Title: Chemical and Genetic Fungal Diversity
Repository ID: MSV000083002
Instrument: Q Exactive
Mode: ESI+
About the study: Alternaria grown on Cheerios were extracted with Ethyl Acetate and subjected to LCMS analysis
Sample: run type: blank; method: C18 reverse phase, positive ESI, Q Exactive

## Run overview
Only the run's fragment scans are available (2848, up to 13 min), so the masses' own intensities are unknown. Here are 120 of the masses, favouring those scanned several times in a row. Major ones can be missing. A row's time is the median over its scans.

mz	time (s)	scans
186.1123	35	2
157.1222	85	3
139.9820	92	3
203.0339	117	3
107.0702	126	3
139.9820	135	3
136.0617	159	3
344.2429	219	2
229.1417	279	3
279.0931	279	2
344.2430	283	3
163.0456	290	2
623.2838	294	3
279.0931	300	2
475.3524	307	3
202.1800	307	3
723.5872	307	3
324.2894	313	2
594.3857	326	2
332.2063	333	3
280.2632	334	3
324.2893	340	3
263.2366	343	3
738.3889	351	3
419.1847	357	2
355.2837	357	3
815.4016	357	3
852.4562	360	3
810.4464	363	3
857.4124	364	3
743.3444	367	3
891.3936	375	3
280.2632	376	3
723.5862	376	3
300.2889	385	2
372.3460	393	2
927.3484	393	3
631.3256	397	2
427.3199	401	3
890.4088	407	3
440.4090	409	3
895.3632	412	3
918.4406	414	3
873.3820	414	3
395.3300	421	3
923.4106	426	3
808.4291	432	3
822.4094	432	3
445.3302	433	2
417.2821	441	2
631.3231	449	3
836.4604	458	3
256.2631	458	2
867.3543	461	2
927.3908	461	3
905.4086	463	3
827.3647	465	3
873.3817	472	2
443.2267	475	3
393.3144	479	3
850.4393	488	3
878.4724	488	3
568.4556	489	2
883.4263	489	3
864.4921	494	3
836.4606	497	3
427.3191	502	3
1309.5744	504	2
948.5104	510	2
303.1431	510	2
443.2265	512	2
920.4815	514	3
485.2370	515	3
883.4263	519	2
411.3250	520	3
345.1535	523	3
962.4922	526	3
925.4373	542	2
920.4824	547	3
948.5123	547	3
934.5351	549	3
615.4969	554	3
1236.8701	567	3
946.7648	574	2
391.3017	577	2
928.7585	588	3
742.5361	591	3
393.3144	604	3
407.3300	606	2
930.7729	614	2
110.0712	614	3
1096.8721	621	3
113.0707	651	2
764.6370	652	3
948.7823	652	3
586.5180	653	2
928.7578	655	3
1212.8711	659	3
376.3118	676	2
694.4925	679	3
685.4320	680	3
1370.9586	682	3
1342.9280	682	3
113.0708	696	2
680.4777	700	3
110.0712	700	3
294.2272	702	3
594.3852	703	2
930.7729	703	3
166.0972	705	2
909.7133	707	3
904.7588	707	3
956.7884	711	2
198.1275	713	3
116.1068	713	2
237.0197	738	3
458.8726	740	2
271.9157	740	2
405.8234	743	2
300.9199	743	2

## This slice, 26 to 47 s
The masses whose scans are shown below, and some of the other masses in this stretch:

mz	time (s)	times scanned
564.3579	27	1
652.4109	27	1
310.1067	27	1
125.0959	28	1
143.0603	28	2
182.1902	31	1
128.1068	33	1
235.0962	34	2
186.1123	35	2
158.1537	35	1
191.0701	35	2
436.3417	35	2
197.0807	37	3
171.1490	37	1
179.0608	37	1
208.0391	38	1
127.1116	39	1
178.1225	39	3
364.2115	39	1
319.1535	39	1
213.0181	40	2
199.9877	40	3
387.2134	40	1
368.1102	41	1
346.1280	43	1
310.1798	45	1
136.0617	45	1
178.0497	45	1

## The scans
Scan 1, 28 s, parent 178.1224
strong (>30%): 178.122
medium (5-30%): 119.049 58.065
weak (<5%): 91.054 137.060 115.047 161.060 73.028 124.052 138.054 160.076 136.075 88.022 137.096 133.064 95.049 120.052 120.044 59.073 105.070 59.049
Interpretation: Ion formula C11H16NO+; adduct and structure open. Estimated probability 1.00.
Peaks:
- 178.122 C11H16NO+ (precursor)
- 137.096 C9H13O+
- 136.075 C8H10NO+
- 133.064 C9H9O+
- 119.049 C8H7O+
- 95.049 C6H7O+
- 91.054 C7H7+
- 58.065 C3H8N+
Structure candidates for C11H16NO [M]+, most likely first:
- (3-formylphenyl)methyl-trimethylazanium, C[N+](C)(C)Cc1cccc(C=O)c1: 17%
- (2-formylphenyl)methyl-trimethylazanium, C[N+](C)(C)Cc1ccccc1C=O: 17%
- trimethyl(phenacyl)azanium, C[N+](C)(C)CC(=O)c1ccccc1: 16%
- (4-formylphenyl)methyl-trimethylazanium, C[N+](C)(C)Cc1ccc(C=O)cc1: 4%
- not listed: 46%

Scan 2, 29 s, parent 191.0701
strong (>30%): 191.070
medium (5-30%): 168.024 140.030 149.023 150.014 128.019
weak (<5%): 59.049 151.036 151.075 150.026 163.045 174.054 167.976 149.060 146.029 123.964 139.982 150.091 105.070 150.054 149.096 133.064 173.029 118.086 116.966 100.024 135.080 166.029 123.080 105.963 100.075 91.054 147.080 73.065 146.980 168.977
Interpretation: Tentative composition C11H11O3+. A better scan would help confirm this.

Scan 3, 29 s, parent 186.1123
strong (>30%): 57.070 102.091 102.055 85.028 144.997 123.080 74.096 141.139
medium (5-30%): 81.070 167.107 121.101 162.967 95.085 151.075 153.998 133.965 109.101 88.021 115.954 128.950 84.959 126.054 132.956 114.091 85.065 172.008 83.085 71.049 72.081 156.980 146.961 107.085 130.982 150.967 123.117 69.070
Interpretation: Tentative composition C9H16NO3+. Estimated probability 0.81.
Peaks:
- 151.075 C9H11O2+
- 126.054 C6H8NO2+
- 123.080 C8H11O+
- 114.091 C6H12NO+
- 109.101 C8H13+
- 107.085 C8H11+
- 102.091 C5H12NO+
- 102.055 C4H8NO2+
- 95.085 C7H11+
- 85.065 C5H9O+
- 85.028 C4H5O2+
- 83.085 C6H11+
- 81.070 C6H9+
- 74.096 C4H12N+
- 72.081 C4H10N+
- 71.049 C4H7O+
- 69.070 C5H9+
- 57.070 C4H9+

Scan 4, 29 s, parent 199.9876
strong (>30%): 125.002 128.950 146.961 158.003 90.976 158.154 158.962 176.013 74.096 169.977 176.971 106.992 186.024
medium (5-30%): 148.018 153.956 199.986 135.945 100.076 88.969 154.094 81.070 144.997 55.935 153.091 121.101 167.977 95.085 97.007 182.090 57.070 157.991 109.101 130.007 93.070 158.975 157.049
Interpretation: Reads as iron adduct ion (FeC5H8N2O3+). Estimated probability 0.93.

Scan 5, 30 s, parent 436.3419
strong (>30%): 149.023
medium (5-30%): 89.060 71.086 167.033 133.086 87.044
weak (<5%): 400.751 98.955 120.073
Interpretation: Likely formula C26H42O4 ([M+NH4]+, ion C26H46NO4+). Estimated probability 0.90.
Peaks:
- 167.033 C8H7O4+
- 149.023 C8H5O3+
- 87.044 C4H7O2+
- 71.086 C5H11+
Structure candidates for C26H42O4 [M+NH4]+, most likely first:
- Dinonyl phthalate, CCCCCCCCCOC(=O)c1ccccc1C(=O)OCCCCCCCCC: 11%
- Octyl decyl phthalate, CCCCCCCCCCOC(=O)c1ccccc1C(=O)OCCCCCCCC: 5%
- 1-O-heptyl 2-O-undecyl benzene-1,2-dicarboxylate, CCCCCCCCCCCOC(=O)c1ccccc1C(=O)OCCCCCCC: 4%
- bis(2-ethylheptyl) benzene-1,2-dicarboxylate, CCCCCC(CC)COC(=O)c1ccccc1C(=O)OCC(CC)CCCCC: 3%
- not listed: 77%

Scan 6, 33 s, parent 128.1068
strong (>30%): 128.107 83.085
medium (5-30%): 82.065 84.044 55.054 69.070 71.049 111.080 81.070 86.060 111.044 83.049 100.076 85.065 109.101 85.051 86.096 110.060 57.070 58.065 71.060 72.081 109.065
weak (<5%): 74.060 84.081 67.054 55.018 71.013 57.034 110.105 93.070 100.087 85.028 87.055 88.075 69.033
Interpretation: Likely formula C7H13NO ([M+H]+, ion C7H14NO+). Estimated probability 0.84.
Peaks:
- 128.107 C7H14NO+ (precursor)
- 111.080 C7H11O+
- 100.076 C5H10NO+
- 93.070 C7H9+
- 88.075 C4H10NO+
- 86.096 C5H12N+
- 86.060 C4H8NO+
- 85.065 C5H9O+
- 84.081 C5H10N+
- 84.044 C4H6NO+
- 83.085 C6H11+
- 83.049 C5H7O+
- 82.065 C5H8N+
- 81.070 C6H9+
- 74.060 C3H8NO+
- 72.081 C4H10N+
- 71.049 C4H7O+
- 69.070 C5H9+
- 69.033 C4H5O+
- 67.054 C5H7+
- 58.065 C3H8N+
- 57.070 C4H9+
- 57.034 C3H5O+
- 55.054 C4H7+
- 55.018 C3H3O+
Structure candidates for C7H13NO [M+H]+, most likely first:
- hept-3-enamide, CCCC=CCC(N)=O: 7%
- Cyclohexanecarboxamide, NC(=O)C1CCCCC1: 3%
- not listed: 90%

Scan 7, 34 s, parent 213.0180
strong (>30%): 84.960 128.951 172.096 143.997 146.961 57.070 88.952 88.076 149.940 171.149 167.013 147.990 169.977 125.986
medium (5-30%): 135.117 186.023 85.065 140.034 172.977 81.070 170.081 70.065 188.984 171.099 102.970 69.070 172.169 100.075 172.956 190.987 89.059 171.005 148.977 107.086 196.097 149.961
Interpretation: Reads as calcium adduct ion (CaC6H9N2O4+). Estimated probability 0.52.

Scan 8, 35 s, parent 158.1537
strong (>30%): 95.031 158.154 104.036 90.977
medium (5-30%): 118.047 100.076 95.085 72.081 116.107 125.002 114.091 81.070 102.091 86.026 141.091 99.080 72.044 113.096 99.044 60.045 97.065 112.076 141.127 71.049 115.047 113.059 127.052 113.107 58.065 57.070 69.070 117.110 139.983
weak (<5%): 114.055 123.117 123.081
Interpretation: Likely formula C9H19NO ([M+H]+, ion C9H20NO+).

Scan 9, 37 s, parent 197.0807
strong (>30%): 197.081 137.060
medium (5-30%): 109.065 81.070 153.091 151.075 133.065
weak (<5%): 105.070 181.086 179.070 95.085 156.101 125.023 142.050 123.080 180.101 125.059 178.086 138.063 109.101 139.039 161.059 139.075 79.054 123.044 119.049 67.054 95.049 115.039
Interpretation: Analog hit: Terrein | CCCC1CC(=O)C(=O)C1=O | [M+H]+ | delta +42.0106 | +C2H2O. So [M+H]+ of C10H12O4. Treat the relationship as a lead only.
Peaks:
- 197.081 C10H13O4+ (precursor)
- 179.070 C10H11O3+
- 161.059 C10H9O2+
- 151.075 C9H11O2+
- 137.060 C8H9O2+
- 133.065 C9H9O+
- 123.080 C8H11O+
- 119.049 C8H7O+
- 109.065 C7H9O+
- 95.049 C6H7O+
- 81.070 C6H9+
- 79.054 C6H7+

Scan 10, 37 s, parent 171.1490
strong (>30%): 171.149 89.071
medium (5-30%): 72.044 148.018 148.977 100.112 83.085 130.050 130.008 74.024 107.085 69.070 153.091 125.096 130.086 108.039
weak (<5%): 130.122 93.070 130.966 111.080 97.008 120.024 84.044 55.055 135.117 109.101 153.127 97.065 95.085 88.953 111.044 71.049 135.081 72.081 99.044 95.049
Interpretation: Likely formula C9H18N2O ([M+H]+, ion C9H19N2O+). Estimated probability 0.93.
Peaks:
- 171.149 C9H19N2O+ (precursor)
- 130.122 C7H16NO+
- 125.096 C8H13O+
- 111.080 C7H11O+
- 109.101 C8H13+
- 107.085 C8H11+
- 100.112 C6H14N+
- 97.065 C6H9O+
- 95.085 C7H11+
- 93.070 C7H9+
- 89.071 C3H9N2O+
- 84.044 C4H6NO+
- 83.085 C6H11+
- 72.044 C3H6NO+
- 69.070 C5H9+
- 55.055 C4H7+

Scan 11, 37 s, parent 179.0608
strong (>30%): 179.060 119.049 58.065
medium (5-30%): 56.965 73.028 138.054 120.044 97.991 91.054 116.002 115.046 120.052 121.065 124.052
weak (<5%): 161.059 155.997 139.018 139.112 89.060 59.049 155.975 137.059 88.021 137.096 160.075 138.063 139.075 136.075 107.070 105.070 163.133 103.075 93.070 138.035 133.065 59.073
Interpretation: Low-mass fragments fit 91.054 C7H7+, 58.065 C3H8N+. Commonly read as 91.054 (benzyl or tropylium), though other structures fit. No formula scored well. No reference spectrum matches.

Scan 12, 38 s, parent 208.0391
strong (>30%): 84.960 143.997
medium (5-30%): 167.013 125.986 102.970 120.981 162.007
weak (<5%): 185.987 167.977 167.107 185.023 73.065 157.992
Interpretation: Reads as calcium adduct ion (CaC7H10N3O2+). Estimated probability 0.63.

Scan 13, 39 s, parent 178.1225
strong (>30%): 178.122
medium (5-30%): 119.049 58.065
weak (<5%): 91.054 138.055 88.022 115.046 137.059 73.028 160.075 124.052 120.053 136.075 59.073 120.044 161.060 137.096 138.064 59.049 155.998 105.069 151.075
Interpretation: Ion formula C11H16NO+; adduct and structure open. Estimated probability 1.00.
Peaks:
- 178.122 C11H16NO+ (precursor)
- 136.075 C8H10NO+
- 120.044 C7H6NO+
- 119.049 C8H7O+
- 91.054 C7H7+
- 58.065 C3H8N+
Structure candidates for C11H16NO [M]+, most likely first:
- (3-formylphenyl)methyl-trimethylazanium, C[N+](C)(C)Cc1cccc(C=O)c1: 17%
- (2-formylphenyl)methyl-trimethylazanium, C[N+](C)(C)Cc1ccccc1C=O: 17%
- trimethyl(phenacyl)azanium, C[N+](C)(C)CC(=O)c1ccccc1: 16%
- (4-formylphenyl)methyl-trimethylazanium, C[N+](C)(C)Cc1ccc(C=O)cc1: 4%
- not listed: 46%

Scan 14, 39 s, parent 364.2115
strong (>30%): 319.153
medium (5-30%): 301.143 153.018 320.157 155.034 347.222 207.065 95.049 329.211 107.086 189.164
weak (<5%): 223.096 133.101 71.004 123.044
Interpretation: Ion formula C20H30NO5+; adduct and structure open. Estimated probability 0.98.
Peaks:
- 319.153 C18H23O5+
- 301.143 C18H21O4+
- 207.065 C11H11O4+
- 189.164 C14H21+
- 155.034 C7H7O4+
- 153.018 C7H5O4+
- 107.086 C8H11+
- 95.049 C6H7O+

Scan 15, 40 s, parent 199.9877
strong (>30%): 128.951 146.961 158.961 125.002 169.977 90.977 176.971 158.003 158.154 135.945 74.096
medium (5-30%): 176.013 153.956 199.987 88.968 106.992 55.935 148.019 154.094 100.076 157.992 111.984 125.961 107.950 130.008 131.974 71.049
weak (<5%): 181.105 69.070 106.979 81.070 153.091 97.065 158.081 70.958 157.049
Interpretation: Likely inorganic or metal-containing ion. Estimated probability 0.80.

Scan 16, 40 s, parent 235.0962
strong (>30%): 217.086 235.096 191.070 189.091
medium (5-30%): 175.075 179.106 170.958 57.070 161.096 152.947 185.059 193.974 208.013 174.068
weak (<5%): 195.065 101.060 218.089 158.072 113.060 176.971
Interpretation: Ion formula C13H15O4+; adduct and structure open. Estimated probability 1.00.
Peaks:
- 235.096 C13H15O4+ (precursor)
- 217.086 C13H13O3+
- 195.065 C10H11O4+
- 191.070 C11H11O3+
- 189.091 C12H13O2+
- 185.059 C12H9O2+
- 179.106 C11H15O2+
- 175.075 C11H11O2+
- 161.096 C11H13O+
- 57.070 C4H9+

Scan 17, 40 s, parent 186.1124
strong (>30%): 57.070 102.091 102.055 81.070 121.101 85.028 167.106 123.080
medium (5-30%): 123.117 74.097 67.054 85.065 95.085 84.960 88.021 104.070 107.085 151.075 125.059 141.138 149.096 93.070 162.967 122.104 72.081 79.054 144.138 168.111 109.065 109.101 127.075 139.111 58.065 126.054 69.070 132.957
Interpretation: Likely formula C9H15NO3 ([M+H]+, ion C9H16NO3+). Estimated probability 0.80.
Peaks:
- 151.075 C9H11O2+
- 127.075 C7H11O2+
- 126.054 C6H8NO2+
- 125.059 C7H9O2+
- 123.080 C8H11O+
- 109.101 C8H13+
- 109.065 C7H9O+
- 107.085 C8H11+
- 104.070 C4H10NO2+
- 102.091 C5H12NO+
- 102.055 C4H8NO2+
- 95.085 C7H11+
- 93.070 C7H9+
- 85.065 C5H9O+
- 85.028 C4H5O2+
- 81.070 C6H9+
- 79.054 C6H7+
- 74.097 C4H12N+
- 72.081 C4H10N+
- 69.070 C5H9+
- 67.054 C5H7+
- 58.065 C3H8N+
- 57.070 C4H9+
Structure candidates for C9H15NO3 [M+H]+, most likely first:
- CC(=O)CC(=O)NC(=O)CC(C)C (in silico): 7%
- 2-methyl-N-(3-oxobutanoyl)butanamide, CCC(C)C(=O)NC(=O)CC(C)=O: 6%
- N-(3-oxobutanoyl)pentanamide, CCCCC(=O)NC(=O)CC(C)=O: 4%
- not listed: 83%

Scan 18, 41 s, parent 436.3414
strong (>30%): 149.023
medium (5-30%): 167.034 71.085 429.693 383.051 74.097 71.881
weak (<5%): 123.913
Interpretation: Likely formula C26H42O4 ([M+NH4]+, ion C26H46NO4+). Estimated probability 0.92.
Peaks:
- 167.034 C8H7O4+
- 149.023 C8H5O3+
- 71.085 C5H11+
Structure candidates for C26H42O4 [M+NH4]+, most likely first:
- Dinonyl phthalate, CCCCCCCCCOC(=O)c1ccccc1C(=O)OCCCCCCCCC: 11%
- Octyl decyl phthalate, CCCCCCCCCCOC(=O)c1ccccc1C(=O)OCCCCCCCC: 5%
- 1-O-heptyl 2-O-undecyl benzene-1,2-dicarboxylate, CCCCCCCCCCCOC(=O)c1ccccc1C(=O)OCCCCCCC: 4%
- bis(2-ethylheptyl) benzene-1,2-dicarboxylate, CCCCCC(CC)COC(=O)c1ccccc1C(=O)OCC(CC)CCCCC: 3%
- not listed: 77%

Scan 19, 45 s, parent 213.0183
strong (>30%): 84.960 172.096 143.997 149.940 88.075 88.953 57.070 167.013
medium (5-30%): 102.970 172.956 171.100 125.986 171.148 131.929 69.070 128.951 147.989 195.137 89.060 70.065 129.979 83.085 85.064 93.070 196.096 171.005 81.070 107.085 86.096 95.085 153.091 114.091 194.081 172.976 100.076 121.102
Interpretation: Reads as calcium adduct ion (CaC6H9N2O4+). Estimated probability 0.52.

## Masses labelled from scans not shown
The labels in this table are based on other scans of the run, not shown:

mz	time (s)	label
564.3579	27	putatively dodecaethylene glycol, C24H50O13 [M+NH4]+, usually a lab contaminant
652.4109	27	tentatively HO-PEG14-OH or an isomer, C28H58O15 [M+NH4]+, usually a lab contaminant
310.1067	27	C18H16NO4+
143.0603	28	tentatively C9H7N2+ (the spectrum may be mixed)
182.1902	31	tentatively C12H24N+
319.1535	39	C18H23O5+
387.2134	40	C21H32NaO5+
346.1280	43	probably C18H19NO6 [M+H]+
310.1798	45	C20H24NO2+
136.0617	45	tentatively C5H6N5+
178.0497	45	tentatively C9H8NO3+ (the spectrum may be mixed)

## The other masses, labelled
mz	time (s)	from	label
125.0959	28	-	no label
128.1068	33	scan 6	probably C7H13NO [M+H]+
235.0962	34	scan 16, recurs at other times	C13H15O4+ (perhaps background, or a peak's tail)
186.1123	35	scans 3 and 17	probably C9H15NO3 [M+H]+
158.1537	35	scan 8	probably C9H19NO [M+H]+
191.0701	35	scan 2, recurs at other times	tentatively C11H11O3+ (perhaps background, or a peak's tail)
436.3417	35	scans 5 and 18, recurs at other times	probably C26H42O4 [M+NH4]+ (perhaps background, or a peak's tail)
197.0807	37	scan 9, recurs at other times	probably C10H12O4 [M+H]+ (perhaps background, or a peak's tail)
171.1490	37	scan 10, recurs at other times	probably C9H18N2O [M+H]+ (perhaps background, or a peak's tail)
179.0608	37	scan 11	no label
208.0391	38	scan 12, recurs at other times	probably a calcium adduct ion (perhaps background, or a peak's tail)
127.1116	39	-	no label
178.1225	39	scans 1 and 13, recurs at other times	C11H16NO+ (perhaps background, or a peak's tail)
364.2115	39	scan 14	C20H30NO5+
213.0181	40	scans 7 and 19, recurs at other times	probably a calcium adduct ion (perhaps background, or a peak's tail)
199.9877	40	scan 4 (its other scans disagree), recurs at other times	probably an iron adduct ion (perhaps background, or a peak's tail)
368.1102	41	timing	probably [M+Na]+ of the molecule that gives 346.1280 (C18H19NO6)

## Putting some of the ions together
- At 43 s, 2 masses probably come from one molecule, C18H19NO6: 346.1280 [M+H]+ and 368.1102 [M+Na]+.